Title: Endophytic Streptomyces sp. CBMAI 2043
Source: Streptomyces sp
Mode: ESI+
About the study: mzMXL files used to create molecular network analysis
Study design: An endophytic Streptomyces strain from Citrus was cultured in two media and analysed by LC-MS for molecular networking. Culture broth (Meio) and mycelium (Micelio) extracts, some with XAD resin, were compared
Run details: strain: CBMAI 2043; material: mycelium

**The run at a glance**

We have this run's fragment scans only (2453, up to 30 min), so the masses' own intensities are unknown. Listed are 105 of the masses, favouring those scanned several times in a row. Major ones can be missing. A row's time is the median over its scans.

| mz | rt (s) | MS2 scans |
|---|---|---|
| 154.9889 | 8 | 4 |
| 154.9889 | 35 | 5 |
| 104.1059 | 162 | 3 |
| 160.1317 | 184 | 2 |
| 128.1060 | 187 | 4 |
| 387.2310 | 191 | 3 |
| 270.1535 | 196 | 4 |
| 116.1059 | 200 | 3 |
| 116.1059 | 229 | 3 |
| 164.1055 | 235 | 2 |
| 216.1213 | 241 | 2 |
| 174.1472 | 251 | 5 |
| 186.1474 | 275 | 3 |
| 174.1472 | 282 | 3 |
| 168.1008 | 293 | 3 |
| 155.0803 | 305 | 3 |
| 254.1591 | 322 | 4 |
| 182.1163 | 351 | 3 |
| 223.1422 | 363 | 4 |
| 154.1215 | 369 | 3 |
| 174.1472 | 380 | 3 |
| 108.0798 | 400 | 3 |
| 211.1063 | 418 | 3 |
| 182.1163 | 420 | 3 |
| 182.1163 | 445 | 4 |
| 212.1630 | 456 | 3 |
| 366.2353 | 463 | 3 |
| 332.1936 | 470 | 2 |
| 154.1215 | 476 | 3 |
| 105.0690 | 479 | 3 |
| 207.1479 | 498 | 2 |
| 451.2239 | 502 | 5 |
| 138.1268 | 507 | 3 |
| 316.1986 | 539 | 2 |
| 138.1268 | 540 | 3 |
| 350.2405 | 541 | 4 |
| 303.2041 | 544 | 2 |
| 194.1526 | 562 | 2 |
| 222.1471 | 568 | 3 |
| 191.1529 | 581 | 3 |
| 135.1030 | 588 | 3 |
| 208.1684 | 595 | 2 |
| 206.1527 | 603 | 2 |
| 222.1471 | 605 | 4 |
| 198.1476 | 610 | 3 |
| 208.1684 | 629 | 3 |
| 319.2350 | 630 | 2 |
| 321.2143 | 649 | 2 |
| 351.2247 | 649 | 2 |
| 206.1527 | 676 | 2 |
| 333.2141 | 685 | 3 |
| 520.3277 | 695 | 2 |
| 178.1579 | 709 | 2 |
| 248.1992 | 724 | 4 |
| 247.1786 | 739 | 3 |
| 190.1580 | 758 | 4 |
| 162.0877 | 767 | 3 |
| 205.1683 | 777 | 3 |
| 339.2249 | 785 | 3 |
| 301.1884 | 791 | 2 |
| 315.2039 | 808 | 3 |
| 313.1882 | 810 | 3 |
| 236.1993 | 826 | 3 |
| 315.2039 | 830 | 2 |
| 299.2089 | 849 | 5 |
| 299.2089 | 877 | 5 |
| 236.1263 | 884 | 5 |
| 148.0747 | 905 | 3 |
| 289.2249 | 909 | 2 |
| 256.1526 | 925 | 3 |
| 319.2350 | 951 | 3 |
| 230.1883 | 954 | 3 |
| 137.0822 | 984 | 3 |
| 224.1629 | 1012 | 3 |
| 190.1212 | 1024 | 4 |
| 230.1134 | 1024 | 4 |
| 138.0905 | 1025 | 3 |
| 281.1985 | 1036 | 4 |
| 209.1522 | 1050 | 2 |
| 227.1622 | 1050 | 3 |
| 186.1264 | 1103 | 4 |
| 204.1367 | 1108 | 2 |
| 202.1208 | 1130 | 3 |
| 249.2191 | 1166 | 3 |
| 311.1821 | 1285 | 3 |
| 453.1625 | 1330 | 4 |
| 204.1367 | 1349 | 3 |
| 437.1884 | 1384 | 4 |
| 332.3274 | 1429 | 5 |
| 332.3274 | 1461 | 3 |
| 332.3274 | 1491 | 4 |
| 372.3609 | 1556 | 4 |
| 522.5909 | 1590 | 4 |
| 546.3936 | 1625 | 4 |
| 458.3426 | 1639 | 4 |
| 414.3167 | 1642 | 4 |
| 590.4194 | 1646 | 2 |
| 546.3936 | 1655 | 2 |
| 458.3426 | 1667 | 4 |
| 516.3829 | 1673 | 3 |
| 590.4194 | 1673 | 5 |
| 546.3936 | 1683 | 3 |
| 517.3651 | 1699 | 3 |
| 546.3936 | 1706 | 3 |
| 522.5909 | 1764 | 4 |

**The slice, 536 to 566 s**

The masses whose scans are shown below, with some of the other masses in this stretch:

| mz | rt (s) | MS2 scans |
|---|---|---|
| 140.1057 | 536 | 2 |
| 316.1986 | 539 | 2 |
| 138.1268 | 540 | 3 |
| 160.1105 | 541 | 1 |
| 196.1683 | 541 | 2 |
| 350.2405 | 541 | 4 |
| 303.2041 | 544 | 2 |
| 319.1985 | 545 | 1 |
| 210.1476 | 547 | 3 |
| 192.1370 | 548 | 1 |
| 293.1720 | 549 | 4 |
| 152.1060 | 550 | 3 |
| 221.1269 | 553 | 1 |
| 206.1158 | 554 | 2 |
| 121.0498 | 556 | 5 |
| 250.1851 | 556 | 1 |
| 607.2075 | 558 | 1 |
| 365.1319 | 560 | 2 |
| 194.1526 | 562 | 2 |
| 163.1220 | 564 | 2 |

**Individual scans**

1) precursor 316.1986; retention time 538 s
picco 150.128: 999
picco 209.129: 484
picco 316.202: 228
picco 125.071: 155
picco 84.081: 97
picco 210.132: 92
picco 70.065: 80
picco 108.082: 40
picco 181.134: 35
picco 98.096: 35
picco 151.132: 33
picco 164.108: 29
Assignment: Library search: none. Tentative formulas, best first: C18H26N3O2+, score 0.73. The first would be C18H25N3O2 as [M+H]+. Under C18H26N3O2+: assigned ions: 209.129 C11H17N2O2+, 150.128 C10H16N+, 125.071 C6H9N2O+, 84.081 C5H10N+, 70.065 C4H8N+.

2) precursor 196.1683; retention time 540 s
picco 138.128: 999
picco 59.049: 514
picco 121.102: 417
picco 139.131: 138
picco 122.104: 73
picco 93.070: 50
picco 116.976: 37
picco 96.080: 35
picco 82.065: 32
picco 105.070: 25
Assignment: Ion C12H22NO+, likely [M+H]+ of C12H21NO; structure open. (p = 0.78).
Peak assignments: m/z 59.049 C3H7O+; m/z 93.070 C7H9+; m/z 121.102 C9H13+ (loss of C3H9NO); m/z 138.128 C9H16N+ (loss of C3H6O)

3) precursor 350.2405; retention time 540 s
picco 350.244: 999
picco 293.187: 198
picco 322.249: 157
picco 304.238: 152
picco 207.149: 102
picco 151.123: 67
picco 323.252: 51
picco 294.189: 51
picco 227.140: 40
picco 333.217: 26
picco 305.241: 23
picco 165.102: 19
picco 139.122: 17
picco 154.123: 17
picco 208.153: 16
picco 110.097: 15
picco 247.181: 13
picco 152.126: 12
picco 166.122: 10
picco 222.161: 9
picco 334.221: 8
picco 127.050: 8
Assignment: Ion C19H32N3O3+, likely [M+H]+ of C19H31N3O3; structure open. (p = 0.86).
Peak assignments: m/z 110.097 C7H12N+; m/z 139.122 C8H15N2+; m/z 151.123 C9H15N2+; m/z 154.123 C9H16NO+; m/z 165.102 C9H13N2O+; m/z 166.122 C10H16NO+; m/z 207.149 C12H19N2O+; m/z 222.161 C12H20N3O+; m/z 227.140 C11H19N2O3+; m/z 247.181 C15H23N2O+; m/z 293.187 C16H25N2O3+ (loss of C3H7N); m/z 304.238 C18H30N3O+ (loss of CH2O2); m/z 322.249 C18H32N3O2+ (loss of CO); m/z 333.217 C19H29N2O3+ (loss of NH3); m/z 350.244 C19H32N3O3+ precursor

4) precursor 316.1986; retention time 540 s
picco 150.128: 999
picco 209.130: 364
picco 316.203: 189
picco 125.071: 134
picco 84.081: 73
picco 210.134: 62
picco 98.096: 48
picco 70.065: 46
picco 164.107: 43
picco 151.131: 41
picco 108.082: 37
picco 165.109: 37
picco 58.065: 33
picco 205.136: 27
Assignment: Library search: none. Tentative formulas, best first: C18H26N3O2+, score 0.21. By mass alone: 150.128 C10H16N+, 125.071 C6H9N2O+, 84.081 C5H10N+.

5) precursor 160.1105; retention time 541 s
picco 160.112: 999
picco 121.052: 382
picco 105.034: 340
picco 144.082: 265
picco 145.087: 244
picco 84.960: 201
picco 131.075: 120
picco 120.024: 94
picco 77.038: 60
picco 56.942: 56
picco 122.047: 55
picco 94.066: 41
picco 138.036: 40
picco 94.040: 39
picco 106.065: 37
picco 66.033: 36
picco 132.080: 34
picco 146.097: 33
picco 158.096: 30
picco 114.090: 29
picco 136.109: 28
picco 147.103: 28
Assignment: Ion formula probably C11H14N+.

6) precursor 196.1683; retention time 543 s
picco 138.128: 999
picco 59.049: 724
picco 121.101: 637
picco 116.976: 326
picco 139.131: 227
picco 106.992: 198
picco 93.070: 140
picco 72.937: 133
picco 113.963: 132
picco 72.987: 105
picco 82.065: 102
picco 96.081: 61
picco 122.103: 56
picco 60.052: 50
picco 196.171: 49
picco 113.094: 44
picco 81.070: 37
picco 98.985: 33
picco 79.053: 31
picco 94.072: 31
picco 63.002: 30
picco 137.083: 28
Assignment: Ion C12H22NO+, likely [M+H]+ of C12H21NO; structure open. (p = 0.79).
Peak assignments: m/z 59.049 C3H7O+; m/z 82.065 C5H8N+; m/z 93.070 C7H9+; m/z 96.081 C6H10N+; m/z 121.101 C9H13+ (loss of C3H9NO); m/z 138.128 C9H16N+ (loss of C3H6O); m/z 196.171 C12H22NO+ precursor

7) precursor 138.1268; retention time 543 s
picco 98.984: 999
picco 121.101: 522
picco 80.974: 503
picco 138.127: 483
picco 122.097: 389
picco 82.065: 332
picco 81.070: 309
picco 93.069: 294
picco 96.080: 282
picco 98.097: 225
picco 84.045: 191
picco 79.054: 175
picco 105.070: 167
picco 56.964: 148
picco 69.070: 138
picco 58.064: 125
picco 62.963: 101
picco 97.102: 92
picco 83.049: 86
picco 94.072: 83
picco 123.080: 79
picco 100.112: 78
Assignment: Ion C9H16N+, likely [M+H]+ of C9H15N; structure open. (p = 0.89).
Peak assignments: m/z 58.064 C3H8N+ (loss of C6H8); m/z 69.070 C5H9+ (loss of C4H7N); m/z 79.054 C6H7+ (loss of C3H9N); m/z 81.070 C6H9+ (loss of C3H7N); m/z 82.065 C5H8N+ (loss of C4H8); m/z 93.069 C7H9+ (loss of C2H7N); m/z 97.102 C7H13+ (loss of C2H3N); m/z 98.097 C6H12N+ (loss of C3H4); m/z 100.112 C6H14N+ (loss of C3H2); m/z 121.101 C9H13+ (loss of NH3); m/z 122.097 C8H12N+ (loss of CH4); m/z 138.127 C9H16N+ precursor

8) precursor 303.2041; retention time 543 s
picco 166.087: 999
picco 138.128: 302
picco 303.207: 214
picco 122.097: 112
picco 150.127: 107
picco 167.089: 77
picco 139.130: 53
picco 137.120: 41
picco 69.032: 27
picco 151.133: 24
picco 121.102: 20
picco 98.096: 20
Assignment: Ion formula probably C18H27N2O2+. (p = 0.80).
Peak assignments: m/z 122.097 C8H12N+; m/z 138.128 C9H16N+; m/z 150.127 C10H16N+; m/z 166.087 C9H12NO2+; m/z 303.207 C18H27N2O2+ precursor

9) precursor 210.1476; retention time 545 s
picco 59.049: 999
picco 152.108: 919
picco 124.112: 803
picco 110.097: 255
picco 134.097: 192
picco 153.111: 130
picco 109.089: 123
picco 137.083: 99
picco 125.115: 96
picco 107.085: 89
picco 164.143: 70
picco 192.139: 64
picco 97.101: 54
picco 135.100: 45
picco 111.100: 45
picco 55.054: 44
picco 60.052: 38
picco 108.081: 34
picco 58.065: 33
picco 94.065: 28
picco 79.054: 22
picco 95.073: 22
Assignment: Ion formula C12H20NO2+; adduct and structure open. (p = 0.99).
Peak assignments: m/z 55.054 C4H7+; m/z 59.049 C3H7O+; m/z 97.101 C7H13+; m/z 107.085 C8H11+; m/z 110.097 C7H12N+; m/z 124.112 C8H14N+ (loss of C4H6O2); m/z 134.097 C9H12N+ (loss of C3H8O2); m/z 152.108 C9H14NO+ (loss of C3H6O); m/z 164.143 C11H18N+ (loss of CH2O2); m/z 192.139 C12H18NO+ (loss of H2O)

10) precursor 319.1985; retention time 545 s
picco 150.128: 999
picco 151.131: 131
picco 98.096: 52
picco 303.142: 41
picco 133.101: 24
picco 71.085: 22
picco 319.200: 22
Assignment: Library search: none. Tentative formulas, best first: C18H27N2O3+, score 0.78. The first would be C18H26N2O3 as [M+H]+. Under C18H27N2O3+: assigned ions: 150.128 C10H16N+, 98.096 C6H12N+.

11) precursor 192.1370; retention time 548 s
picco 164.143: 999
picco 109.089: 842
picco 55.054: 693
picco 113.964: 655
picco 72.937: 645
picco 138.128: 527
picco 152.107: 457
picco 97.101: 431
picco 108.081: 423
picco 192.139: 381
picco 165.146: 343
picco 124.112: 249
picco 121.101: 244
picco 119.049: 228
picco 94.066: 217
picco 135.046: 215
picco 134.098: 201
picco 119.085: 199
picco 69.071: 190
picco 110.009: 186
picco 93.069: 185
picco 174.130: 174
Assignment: Ion C12H18NO+, likely [M+H]+ of C12H17NO; structure open. (p = 0.71).
Peak assignments: m/z 55.054 C4H7+; m/z 69.071 C5H9+; m/z 93.069 C7H9+ (loss of C5H9NO); m/z 97.101 C7H13+ (loss of C5H5NO); m/z 108.081 C7H10N+ (loss of C5H8O); m/z 119.049 C8H7O+ (loss of C4H11N); m/z 119.085 C9H11+ (loss of C3H7NO); m/z 121.101 C9H13+ (loss of C3H5NO); m/z 124.112 C8H14N+ (loss of C4H4O); m/z 138.128 C9H16N+ (loss of C3H2O); m/z 152.107 C9H14NO+ (loss of C3H4); m/z 164.143 C11H18N+ (loss of CO); m/z 192.139 C12H18NO+ precursor

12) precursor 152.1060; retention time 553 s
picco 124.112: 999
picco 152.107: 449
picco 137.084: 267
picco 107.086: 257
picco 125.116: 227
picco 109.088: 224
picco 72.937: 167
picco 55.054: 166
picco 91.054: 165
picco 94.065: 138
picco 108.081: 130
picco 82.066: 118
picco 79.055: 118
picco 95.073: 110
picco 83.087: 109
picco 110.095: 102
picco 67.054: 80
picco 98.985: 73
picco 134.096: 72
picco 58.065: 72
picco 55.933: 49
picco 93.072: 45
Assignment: Ion C9H14NO+, likely [M+H]+ of C9H13NO; structure open. (p = 0.82).
Peak assignments: m/z 55.054 C4H7+ (loss of C5H7NO); m/z 58.065 C3H8N+ (loss of C6H6O); m/z 67.054 C5H7+ (loss of C4H7NO); m/z 79.055 C6H7+ (loss of C3H7NO); m/z 82.066 C5H8N+ (loss of C4H6O); m/z 91.054 C7H7+ (loss of C2H7NO); m/z 94.065 C6H8N+ (loss of C3H6O); m/z 107.086 C8H11+ (loss of CH3NO); m/z 108.081 C7H10N+ (loss of C2H4O); m/z 124.112 C8H14N+ (loss of CO); m/z 134.096 C9H12N+ (loss of H2O); m/z 137.084 C8H11NO+•; m/z 152.107 C9H14NO+ precursor

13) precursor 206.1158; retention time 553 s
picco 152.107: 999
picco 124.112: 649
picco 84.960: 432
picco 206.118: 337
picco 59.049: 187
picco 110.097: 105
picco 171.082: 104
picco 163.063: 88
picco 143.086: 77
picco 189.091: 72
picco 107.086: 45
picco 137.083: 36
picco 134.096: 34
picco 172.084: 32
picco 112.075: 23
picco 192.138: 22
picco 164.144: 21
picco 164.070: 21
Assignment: Ion C12H16NO2+, likely [M+H]+ of C12H15NO2; structure open. (p = 0.85).
Peak assignments: m/z 59.049 C3H7O+; m/z 107.086 C8H11+ (loss of C4H5NO2); m/z 110.097 C7H12N+ (loss of C5H4O2); m/z 124.112 C8H14N+ (loss of C4H2O2); m/z 143.086 C11H11+ (loss of CH5NO2); m/z 152.107 C9H14NO+ (loss of C3H2O); m/z 189.091 C12H13O2+ (loss of NH3); m/z 206.118 C12H16NO2+ precursor

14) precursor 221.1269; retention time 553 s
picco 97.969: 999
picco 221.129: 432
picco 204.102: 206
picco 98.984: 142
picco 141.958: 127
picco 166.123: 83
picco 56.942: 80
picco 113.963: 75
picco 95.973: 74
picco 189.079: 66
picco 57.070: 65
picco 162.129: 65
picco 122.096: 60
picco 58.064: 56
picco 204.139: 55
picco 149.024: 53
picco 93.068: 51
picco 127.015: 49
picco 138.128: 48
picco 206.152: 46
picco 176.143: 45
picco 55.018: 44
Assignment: Ion formula probably C12H17N2O2+. Much of the strong signal is not assigned to this ion.

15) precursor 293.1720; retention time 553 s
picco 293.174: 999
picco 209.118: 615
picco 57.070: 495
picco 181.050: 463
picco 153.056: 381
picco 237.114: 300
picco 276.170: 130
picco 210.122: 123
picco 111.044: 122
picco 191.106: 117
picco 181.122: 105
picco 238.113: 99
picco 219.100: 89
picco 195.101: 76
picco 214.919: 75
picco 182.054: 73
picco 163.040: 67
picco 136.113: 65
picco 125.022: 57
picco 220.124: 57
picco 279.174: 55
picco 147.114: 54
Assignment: Ion formula probably C17H25O4+. This scan alone may not settle the call. (p = 0.80).
Peak assignments: m/z 57.070 C4H9+; m/z 111.044 C6H7O2+; m/z 153.056 C8H9O3+; m/z 163.040 C9H7O3+; m/z 181.050 C9H9O4+; m/z 181.122 C11H17O2+; m/z 191.106 C12H15O2+; m/z 195.101 C11H15O3+ (loss of C6H10O); m/z 209.118 C12H17O3+ (loss of C5H8O); m/z 293.174 C17H25O4+ precursor

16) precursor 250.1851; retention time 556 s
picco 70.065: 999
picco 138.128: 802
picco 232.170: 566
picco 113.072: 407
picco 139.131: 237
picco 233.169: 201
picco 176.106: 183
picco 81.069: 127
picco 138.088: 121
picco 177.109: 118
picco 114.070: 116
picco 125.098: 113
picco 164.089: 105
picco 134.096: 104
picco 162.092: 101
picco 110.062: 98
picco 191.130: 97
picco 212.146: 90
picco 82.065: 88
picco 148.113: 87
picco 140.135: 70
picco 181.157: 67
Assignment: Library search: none. Formula: undetermined.

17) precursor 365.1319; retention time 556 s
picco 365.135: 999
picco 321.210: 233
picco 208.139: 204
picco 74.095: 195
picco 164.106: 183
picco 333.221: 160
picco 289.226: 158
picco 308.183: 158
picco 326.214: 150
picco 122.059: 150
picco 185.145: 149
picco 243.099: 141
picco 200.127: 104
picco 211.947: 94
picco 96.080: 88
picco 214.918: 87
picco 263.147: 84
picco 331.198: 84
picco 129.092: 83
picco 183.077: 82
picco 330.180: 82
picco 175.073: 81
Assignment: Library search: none. Formula: undetermined. By mass alone: 129.092 C7H13O2+.

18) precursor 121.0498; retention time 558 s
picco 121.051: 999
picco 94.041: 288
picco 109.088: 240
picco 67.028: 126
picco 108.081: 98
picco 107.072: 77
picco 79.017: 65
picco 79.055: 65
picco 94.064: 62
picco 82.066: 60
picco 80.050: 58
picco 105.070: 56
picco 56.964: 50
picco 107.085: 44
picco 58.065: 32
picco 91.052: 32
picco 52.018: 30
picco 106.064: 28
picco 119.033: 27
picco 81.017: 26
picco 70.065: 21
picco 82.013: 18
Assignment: Ion C5H5N4+, likely [M+H]+ of C5H4N4; structure open.

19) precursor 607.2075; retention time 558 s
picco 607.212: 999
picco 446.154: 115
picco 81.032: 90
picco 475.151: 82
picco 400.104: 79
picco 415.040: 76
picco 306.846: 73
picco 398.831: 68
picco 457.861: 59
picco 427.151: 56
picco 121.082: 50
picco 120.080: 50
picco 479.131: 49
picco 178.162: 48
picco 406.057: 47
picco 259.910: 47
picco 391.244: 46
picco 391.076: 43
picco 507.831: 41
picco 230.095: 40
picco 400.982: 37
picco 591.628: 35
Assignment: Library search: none. Formula: undetermined. Mass differences fit C6H12O6 to 427.151. By mass alone: 120.080 C8H10N+. Possible markers: 120.080 (phenylalanine immonium).

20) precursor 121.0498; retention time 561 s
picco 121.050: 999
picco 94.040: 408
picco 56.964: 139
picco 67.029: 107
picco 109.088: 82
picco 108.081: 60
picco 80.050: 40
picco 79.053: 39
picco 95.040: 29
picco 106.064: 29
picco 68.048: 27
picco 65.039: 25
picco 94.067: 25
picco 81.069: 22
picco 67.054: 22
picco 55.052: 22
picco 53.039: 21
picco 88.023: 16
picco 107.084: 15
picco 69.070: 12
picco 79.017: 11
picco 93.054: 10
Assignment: Ion C5H5N4+, likely [M+H]+ of C5H4N4; structure open. This scan alone may not settle the call. (p = 0.93).
Peak assignments: m/z 67.029 C3H3N2+ (loss of C2H2N2); m/z 94.040 C4H4N3+ (loss of HCN); m/z 121.050 C5H5N4+ precursor
Ranked candidates for C5H4N4 [M+H]+: Purine, c1ncc2nc[nH]c2n1, p=0.34; 1H-pyrrolo[2,3-d]imidazol-5-imine, N=C1C=c2[nH]cnc2=N1, p=0.05; 2-(1H-azirin-2-yl)-1,3,5-triazine, C1=C(c2ncncn2)N1, p=0.04; 2,4,7,8-tetrazabicyclo[4.2.1]nona-1(8),2,4,6(9)-tetraene, C1=NC=Nc2cc1[nH]n2, p=0.03; other, p=0.54

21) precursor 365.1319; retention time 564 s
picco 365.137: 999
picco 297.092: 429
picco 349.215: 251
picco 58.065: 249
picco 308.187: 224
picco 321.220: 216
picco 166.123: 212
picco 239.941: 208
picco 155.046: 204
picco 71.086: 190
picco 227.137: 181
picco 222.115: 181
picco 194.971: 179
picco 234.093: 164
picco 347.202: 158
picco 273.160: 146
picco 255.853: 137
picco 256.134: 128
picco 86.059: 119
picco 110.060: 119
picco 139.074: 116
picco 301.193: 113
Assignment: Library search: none. Formula: undetermined. By mass alone: 166.123 C10H16NO+, 71.086 C5H11+, 58.065 C3H8N+.

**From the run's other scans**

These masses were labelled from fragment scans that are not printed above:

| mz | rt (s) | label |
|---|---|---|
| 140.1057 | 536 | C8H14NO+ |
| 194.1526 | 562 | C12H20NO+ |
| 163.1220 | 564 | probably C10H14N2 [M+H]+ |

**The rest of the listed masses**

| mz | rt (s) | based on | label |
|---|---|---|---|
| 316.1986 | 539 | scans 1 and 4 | unlabelled |
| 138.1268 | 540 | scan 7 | probably C9H15N [M+H]+ |
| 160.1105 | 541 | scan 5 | tentatively C11H14N+ |
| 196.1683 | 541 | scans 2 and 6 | probably C12H21NO [M+H]+ |
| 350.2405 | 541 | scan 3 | probably C19H31N3O3 [M+H]+ |
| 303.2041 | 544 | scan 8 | tentatively C18H27N2O2+ |
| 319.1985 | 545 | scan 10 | unlabelled |
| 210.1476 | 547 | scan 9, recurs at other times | C12H20NO2+ (perhaps background, or a peak's tail) |
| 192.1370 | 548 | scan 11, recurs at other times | probably C12H17NO [M+H]+ (perhaps background, or a peak's tail) |
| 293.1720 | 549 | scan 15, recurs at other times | tentatively C17H25O4+ (perhaps background, or a peak's tail) |
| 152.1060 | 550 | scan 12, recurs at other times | probably C9H13NO [M+H]+ (perhaps background, or a peak's tail) |
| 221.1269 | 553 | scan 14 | tentatively C12H17N2O2+ (the spectrum may be mixed) |
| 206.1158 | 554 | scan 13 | probably C12H15NO2 [M+H]+ |
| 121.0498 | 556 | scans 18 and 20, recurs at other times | probably C5H4N4 [M+H]+ (perhaps background, or a peak's tail) |
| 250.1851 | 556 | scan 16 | unlabelled |
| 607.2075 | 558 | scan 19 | unlabelled |
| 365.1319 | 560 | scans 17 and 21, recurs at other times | unlabelled (perhaps background, or a peak's tail) |